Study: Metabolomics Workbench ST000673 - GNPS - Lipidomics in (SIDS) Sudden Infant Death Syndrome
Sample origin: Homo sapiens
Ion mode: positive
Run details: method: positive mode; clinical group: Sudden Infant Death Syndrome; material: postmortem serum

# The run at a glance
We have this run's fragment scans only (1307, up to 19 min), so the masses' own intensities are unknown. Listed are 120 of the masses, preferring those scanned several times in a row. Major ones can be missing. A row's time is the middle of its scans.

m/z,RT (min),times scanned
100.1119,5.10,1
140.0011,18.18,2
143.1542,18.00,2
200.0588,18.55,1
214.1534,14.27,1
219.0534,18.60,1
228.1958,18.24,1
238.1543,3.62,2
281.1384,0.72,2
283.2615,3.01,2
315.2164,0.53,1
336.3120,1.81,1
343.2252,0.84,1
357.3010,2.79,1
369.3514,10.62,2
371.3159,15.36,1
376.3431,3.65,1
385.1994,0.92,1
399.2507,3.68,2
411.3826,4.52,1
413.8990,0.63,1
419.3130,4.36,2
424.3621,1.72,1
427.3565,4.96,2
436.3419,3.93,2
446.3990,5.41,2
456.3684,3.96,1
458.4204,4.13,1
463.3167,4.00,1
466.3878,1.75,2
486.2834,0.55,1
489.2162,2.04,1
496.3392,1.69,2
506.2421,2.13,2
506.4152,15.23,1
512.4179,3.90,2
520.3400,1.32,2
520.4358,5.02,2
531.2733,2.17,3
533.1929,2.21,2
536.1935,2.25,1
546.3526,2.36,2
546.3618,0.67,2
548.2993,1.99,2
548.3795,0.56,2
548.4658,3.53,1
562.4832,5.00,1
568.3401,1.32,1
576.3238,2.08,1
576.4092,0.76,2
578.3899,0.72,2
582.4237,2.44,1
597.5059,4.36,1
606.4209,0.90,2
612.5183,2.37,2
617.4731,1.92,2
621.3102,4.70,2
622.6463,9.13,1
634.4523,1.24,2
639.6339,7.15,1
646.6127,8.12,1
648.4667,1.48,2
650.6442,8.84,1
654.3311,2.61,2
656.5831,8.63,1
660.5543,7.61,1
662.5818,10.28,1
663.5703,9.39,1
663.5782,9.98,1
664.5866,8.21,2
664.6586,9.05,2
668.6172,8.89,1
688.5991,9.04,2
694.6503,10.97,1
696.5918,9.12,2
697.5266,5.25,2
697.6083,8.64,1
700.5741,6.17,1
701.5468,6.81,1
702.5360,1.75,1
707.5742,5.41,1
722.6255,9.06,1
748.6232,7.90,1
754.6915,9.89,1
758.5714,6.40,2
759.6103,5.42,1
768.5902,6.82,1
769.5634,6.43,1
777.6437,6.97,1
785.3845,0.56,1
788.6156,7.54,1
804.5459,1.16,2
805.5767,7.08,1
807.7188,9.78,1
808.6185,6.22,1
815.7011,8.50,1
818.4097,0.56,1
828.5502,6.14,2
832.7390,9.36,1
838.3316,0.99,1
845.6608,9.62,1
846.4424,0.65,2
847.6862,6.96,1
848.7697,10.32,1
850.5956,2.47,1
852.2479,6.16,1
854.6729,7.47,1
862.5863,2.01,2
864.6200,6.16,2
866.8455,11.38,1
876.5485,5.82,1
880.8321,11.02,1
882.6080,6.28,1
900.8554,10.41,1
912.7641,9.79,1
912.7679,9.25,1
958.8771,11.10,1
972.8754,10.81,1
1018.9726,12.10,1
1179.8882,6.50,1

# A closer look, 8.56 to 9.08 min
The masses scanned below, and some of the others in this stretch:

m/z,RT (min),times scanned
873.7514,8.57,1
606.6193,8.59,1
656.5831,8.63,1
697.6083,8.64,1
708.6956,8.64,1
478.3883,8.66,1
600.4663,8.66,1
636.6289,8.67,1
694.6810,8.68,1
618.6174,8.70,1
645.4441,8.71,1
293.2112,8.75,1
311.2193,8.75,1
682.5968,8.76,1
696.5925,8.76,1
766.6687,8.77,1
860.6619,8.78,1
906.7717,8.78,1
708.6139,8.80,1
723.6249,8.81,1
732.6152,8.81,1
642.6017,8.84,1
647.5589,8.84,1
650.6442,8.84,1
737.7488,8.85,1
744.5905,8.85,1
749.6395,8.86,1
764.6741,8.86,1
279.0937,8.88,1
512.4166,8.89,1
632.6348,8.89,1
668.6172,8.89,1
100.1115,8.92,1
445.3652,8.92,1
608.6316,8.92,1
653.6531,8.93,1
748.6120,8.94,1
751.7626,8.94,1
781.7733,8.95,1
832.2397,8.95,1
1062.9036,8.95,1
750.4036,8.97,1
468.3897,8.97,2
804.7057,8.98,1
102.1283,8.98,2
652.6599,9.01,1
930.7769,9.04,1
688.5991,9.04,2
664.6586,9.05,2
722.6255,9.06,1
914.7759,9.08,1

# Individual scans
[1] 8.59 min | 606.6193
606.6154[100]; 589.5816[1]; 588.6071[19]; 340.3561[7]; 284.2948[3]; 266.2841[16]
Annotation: Ion formula C40H80NO2+; adduct and structure open. Confidence 1.00.
Annotated peaks:
- 606.6154 precursor
- 588.6071 C40H78NO+ (H2O lost)
- 340.3561 C22H46NO+
- 284.2948 C18H38NO+
- 266.2841 C18H36N+

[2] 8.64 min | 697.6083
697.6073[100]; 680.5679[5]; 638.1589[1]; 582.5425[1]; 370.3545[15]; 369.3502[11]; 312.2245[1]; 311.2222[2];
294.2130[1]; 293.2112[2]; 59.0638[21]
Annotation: Ion formula C41H81N2O6+; adduct and structure open. Another ion of the same compound would help confirm this. Confidence 0.96.
Annotated peaks:
- 697.6073 precursor
- 369.3502 C27H45+
- 311.2222 C18H31O4+
- 293.2112 C18H29O3+

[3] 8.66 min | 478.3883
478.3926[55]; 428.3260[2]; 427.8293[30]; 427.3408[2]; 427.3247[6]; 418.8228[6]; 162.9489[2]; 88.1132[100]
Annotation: Best ion formula, uncertain: C29H52NO4+. This scan alone may not settle the call.

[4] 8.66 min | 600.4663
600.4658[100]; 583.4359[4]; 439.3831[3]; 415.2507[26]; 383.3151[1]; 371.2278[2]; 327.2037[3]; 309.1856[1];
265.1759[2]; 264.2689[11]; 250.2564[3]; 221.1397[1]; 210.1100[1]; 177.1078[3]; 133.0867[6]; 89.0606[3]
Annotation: Fragments with one fitting formula: 133.0867 C6H13O3+, 89.0606 C4H9O2+. Often a marker: 133.0867 (polyethylene glycol unit); isomers are possible. Formula: undetermined. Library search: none.

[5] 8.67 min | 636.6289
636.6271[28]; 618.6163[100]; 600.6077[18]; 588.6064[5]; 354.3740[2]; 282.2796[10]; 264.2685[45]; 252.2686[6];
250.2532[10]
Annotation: Level 3: Cer 18:1;O2/23:0 | C41H81NO3 | [M+H]+.
Annotated peaks:
- 636.6271 precursor
- 618.6163 C41H80NO2+ (H2O lost)
- 600.6077 C41H78NO+ (2 H2O lost)
- 588.6064 C40H78NO+ (CH4O2 lost)
- 282.2796 C18H36NO+
- 264.2685 C18H34N+
- 252.2686 C17H34N+
- 250.2532 C17H32N+

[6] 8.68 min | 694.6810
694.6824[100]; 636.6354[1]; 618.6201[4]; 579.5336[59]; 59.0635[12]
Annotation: Likely inorganic or metal-containing ion. Confidence 0.80.

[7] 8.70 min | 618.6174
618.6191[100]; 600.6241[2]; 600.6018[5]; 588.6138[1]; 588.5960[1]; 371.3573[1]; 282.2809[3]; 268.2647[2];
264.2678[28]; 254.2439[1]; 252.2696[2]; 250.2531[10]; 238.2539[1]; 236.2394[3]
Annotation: Comes out with scan 5, and together they fit one molecule, C41H81NO3, as [M+H]+ there and [M+H-H2O]+ here. That would make the ion C41H80NO2+.
Annotated peaks:
- 618.6191 precursor
- 282.2809 C18H36NO+
- 268.2647 C17H34NO+
- 264.2678 C18H34N+
- 252.2696 C17H34N+
- 250.2531 C17H32N+
- 238.2539 C16H32N+

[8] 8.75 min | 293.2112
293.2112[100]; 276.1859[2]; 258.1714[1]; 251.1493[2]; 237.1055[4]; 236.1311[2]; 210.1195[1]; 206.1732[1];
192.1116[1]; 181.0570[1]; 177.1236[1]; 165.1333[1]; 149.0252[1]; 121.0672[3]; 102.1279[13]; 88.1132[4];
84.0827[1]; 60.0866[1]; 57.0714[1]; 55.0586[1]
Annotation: Losses from the precursor: NH3 to 276.1859. Fragments with one fitting formula: 102.1279 C6H16N+. Formula: undetermined. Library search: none.

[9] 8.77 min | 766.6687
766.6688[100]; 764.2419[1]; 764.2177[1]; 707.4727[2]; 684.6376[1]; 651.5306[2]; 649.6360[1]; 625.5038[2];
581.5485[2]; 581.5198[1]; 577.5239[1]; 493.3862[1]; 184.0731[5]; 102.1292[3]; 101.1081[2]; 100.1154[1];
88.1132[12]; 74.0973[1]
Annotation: Fragments with one fitting formula: 101.1081 C5H13N2+, 74.0973 C4H12N+. Formula: undetermined. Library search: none.

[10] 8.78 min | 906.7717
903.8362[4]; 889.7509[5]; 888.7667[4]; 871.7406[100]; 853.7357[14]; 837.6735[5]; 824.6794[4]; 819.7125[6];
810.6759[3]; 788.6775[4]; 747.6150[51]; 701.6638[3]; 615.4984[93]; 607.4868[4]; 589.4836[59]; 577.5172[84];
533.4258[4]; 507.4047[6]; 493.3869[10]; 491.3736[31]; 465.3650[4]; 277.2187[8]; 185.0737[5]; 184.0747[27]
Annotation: Best ion formula, uncertain: C55H104NO8+.
Annotated peaks:
- 889.7509 C55H101O8+ (NH3 lost)
- 888.7667 C55H102NO7+ (H2O lost)
- 871.7406 C55H99O7+ (H2O + NH3 lost)
- 747.6150 C46H83O7+
- 589.4836 C37H65O5+
- 577.5172 C37H69O4+
- 507.4047 C31H55O5+
- 493.3869 C30H53O5+
- 491.3736 C30H51O5+

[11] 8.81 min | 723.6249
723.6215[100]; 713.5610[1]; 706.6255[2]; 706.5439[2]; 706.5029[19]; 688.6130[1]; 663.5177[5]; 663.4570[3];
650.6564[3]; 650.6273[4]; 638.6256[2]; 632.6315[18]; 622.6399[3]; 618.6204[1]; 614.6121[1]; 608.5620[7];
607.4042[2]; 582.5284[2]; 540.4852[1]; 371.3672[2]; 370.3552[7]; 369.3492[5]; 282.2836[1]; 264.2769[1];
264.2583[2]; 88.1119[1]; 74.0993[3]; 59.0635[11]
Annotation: Best ion formula, uncertain: C43H83N2O6+. Another ion of the same compound would help confirm this.

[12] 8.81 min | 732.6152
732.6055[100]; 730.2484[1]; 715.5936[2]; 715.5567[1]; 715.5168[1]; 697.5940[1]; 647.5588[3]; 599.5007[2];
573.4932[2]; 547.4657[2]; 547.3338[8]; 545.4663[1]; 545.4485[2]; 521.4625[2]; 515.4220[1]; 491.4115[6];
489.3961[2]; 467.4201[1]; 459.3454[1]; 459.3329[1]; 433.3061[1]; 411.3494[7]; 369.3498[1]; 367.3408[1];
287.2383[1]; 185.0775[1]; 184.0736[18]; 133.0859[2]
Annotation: Formula only (level 4): ion C45H82NO6+; adduct uncertain.
Annotated peaks:
- 732.6055 precursor
- 647.5588 C41H75O5+ (C4H7NO lost)
- 599.5007 C39H67O4+
- 491.4115 C31H55O4+
- 489.3961 C31H53O4+
- 459.3454 C29H47O4+
- 369.3498 C27H45+
- 287.2383 C20H31O+

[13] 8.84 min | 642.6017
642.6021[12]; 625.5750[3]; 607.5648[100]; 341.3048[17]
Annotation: Best ion formula, uncertain: C39H80NO5+.
Annotated peaks:
- 642.6021 precursor
- 607.5648 C39H75O4+ (H2O + NH3 lost)
- 341.3048 C21H41O3+

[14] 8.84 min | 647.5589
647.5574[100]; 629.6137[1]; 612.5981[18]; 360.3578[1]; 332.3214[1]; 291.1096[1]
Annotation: Best ion formula, uncertain: C39H76NaO5+.

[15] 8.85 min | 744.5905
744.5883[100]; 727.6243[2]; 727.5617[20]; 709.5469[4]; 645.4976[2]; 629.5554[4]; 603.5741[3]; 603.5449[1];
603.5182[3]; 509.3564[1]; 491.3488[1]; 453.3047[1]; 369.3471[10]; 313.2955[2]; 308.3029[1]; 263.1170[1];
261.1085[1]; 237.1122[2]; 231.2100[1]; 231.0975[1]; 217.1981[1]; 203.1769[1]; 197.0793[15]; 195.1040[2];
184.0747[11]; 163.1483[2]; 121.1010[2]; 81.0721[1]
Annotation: Formula only (level 4): ion C42H83NO7P+; adduct uncertain.
Annotated peaks:
- 744.5883 precursor
- 727.5617 C42H80O7P+ (NH3 lost)
- 645.4976 C40H70O4P+
- 603.5741 C40H75O3+
- 491.3488 C26H52O6P+
- 261.1085 C8H22O7P+
- 237.1122 C13H17O4+
- 184.0747 C12H10NO+
- 163.1483 C12H19+
- 121.1010 C9H13+

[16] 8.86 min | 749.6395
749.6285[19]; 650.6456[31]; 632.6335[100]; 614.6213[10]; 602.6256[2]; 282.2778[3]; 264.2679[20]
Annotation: Candidate ion formulas, none certain: C45H85N2O6+, score 0.22. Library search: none.

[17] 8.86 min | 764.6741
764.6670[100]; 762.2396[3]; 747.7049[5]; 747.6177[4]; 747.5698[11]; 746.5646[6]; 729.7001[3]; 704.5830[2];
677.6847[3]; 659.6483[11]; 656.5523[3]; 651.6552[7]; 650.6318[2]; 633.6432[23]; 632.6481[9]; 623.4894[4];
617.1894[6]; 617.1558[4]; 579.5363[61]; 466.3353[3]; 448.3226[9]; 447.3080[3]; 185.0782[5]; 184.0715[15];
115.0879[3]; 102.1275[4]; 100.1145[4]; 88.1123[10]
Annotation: Best ion formula, uncertain: C47H90NO6+. Confidence 0.52.
Annotated peaks:
- 677.6847 C45H89O3+ (C2HNO3 lost)
- 579.5363 C37H71O4+
- 102.1275 C6H16N+
- 88.1123 C5H14N+

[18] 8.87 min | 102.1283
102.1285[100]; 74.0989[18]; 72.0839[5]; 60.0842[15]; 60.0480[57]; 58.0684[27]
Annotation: Best ion formula, uncertain: C6H16N+. Some main peaks are unassigned, so the spectrum may be mixed.

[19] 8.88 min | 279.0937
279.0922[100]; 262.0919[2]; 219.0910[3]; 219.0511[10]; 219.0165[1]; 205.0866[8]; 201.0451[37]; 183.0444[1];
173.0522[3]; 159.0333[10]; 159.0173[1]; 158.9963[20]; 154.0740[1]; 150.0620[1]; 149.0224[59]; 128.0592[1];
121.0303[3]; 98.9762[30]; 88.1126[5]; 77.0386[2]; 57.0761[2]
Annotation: Ion formula C18H16OP+; adduct and structure open.

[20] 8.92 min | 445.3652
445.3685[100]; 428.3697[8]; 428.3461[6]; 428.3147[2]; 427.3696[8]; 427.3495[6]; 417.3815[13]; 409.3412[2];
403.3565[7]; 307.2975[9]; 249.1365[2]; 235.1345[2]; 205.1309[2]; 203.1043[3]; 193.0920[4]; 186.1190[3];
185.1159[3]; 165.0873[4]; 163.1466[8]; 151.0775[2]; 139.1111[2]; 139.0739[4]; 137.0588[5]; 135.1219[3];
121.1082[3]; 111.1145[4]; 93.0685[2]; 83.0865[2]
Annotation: Losses from the precursor: C2H2O to 403.3565. Fragments with one fitting formula: 83.0865 C6H11+. Formula: undetermined. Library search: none.

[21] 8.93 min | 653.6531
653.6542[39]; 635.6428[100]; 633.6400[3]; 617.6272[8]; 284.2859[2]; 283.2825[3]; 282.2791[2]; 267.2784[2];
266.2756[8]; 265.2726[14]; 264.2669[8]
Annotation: Losses from the precursor: H2O to 635.6428. Candidate ion formulas, none certain: C41H85N2O3+, score 0.87. Top candidate: [M+H]+ of C41H84N2O3. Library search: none.

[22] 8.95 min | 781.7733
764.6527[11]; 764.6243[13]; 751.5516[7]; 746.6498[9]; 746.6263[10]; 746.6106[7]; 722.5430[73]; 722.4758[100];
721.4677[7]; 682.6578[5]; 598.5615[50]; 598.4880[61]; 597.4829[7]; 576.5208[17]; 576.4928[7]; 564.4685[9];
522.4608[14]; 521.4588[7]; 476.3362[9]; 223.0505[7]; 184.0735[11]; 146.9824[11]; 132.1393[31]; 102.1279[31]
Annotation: Fragments with one fitting formula: 132.1393 C7H18NO+, 102.1279 C6H16N+. Formula: undetermined. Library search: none.

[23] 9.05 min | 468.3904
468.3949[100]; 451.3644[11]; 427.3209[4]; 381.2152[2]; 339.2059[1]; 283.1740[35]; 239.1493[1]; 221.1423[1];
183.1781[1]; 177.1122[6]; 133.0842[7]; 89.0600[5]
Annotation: Losses from the precursor: NH3 to 451.3644. Fragments with one fitting formula: 89.0600 C4H9O2+. Often a marker: 89.0600 (polyethylene glycol unit); isomers are possible. Formula: undetermined. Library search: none.

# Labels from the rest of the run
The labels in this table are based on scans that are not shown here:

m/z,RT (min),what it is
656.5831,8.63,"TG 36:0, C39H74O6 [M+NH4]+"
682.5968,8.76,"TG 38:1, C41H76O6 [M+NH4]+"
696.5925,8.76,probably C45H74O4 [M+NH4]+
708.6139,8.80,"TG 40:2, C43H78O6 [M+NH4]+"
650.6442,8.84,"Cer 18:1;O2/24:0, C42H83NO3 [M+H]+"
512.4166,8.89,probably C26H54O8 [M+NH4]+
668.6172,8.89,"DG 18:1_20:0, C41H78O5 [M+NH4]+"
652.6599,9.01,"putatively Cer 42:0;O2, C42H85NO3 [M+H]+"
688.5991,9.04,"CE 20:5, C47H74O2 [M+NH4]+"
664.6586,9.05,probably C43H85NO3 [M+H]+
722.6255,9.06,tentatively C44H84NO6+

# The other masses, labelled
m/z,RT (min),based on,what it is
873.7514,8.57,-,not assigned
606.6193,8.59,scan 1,C40H80NO2+
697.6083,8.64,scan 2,probably C41H81N2O6+
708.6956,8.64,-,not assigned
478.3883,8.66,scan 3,tentatively C29H52NO4+
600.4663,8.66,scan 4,not assigned
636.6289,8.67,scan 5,"Cer 18:1;O2/23:0, C41H81NO3 [M+H]+"
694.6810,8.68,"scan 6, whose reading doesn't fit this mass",not assigned
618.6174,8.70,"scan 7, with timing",probably [M+H-H2O]+ of the molecule that gives 636.6289 (Cer 18:1;O2/23:0)
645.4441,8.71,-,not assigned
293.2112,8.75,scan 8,not assigned
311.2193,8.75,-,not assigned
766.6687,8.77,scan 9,not assigned
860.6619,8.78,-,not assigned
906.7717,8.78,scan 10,tentatively C55H104NO8+
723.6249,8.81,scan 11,tentatively C43H83N2O6+
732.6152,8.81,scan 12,C45H82NO6+
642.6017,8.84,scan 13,tentatively C39H80NO5+
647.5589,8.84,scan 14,tentatively C39H76NaO5+
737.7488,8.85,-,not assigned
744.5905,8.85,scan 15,C42H83NO7P+
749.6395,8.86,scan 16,not assigned
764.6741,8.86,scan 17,tentatively C47H90NO6+
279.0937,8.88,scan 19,probably C18H16OP+
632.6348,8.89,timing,probably [M+H-H2O]+ of the molecule that gives 650.6442 (Cer 18:1;O2/24:0)
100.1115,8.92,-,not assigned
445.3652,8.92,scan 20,not assigned
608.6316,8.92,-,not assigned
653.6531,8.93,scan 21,not assigned
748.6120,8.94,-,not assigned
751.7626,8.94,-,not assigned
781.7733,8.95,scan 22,not assigned
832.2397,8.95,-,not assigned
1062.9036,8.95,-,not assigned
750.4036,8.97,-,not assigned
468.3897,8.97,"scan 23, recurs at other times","not assigned (perhaps background, or a peak's tail)"
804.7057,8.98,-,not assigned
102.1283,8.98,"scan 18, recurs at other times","tentatively C6H16N+ (the spectrum may be mixed) (perhaps background, or a peak's tail)"
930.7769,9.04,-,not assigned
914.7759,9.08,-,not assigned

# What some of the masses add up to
- At 8.67 min, 2 masses probably come from one molecule, Cer 18:1;O2/23:0 (C41H81NO3): 636.6289 [M+H]+ and 618.6174 [M+H-H2O]+.
- At 8.84 min, 2 masses probably come from one molecule, Cer 18:1;O2/24:0 (C42H83NO3): 650.6442 [M+H]+ and 632.6348 [M+H-H2O]+.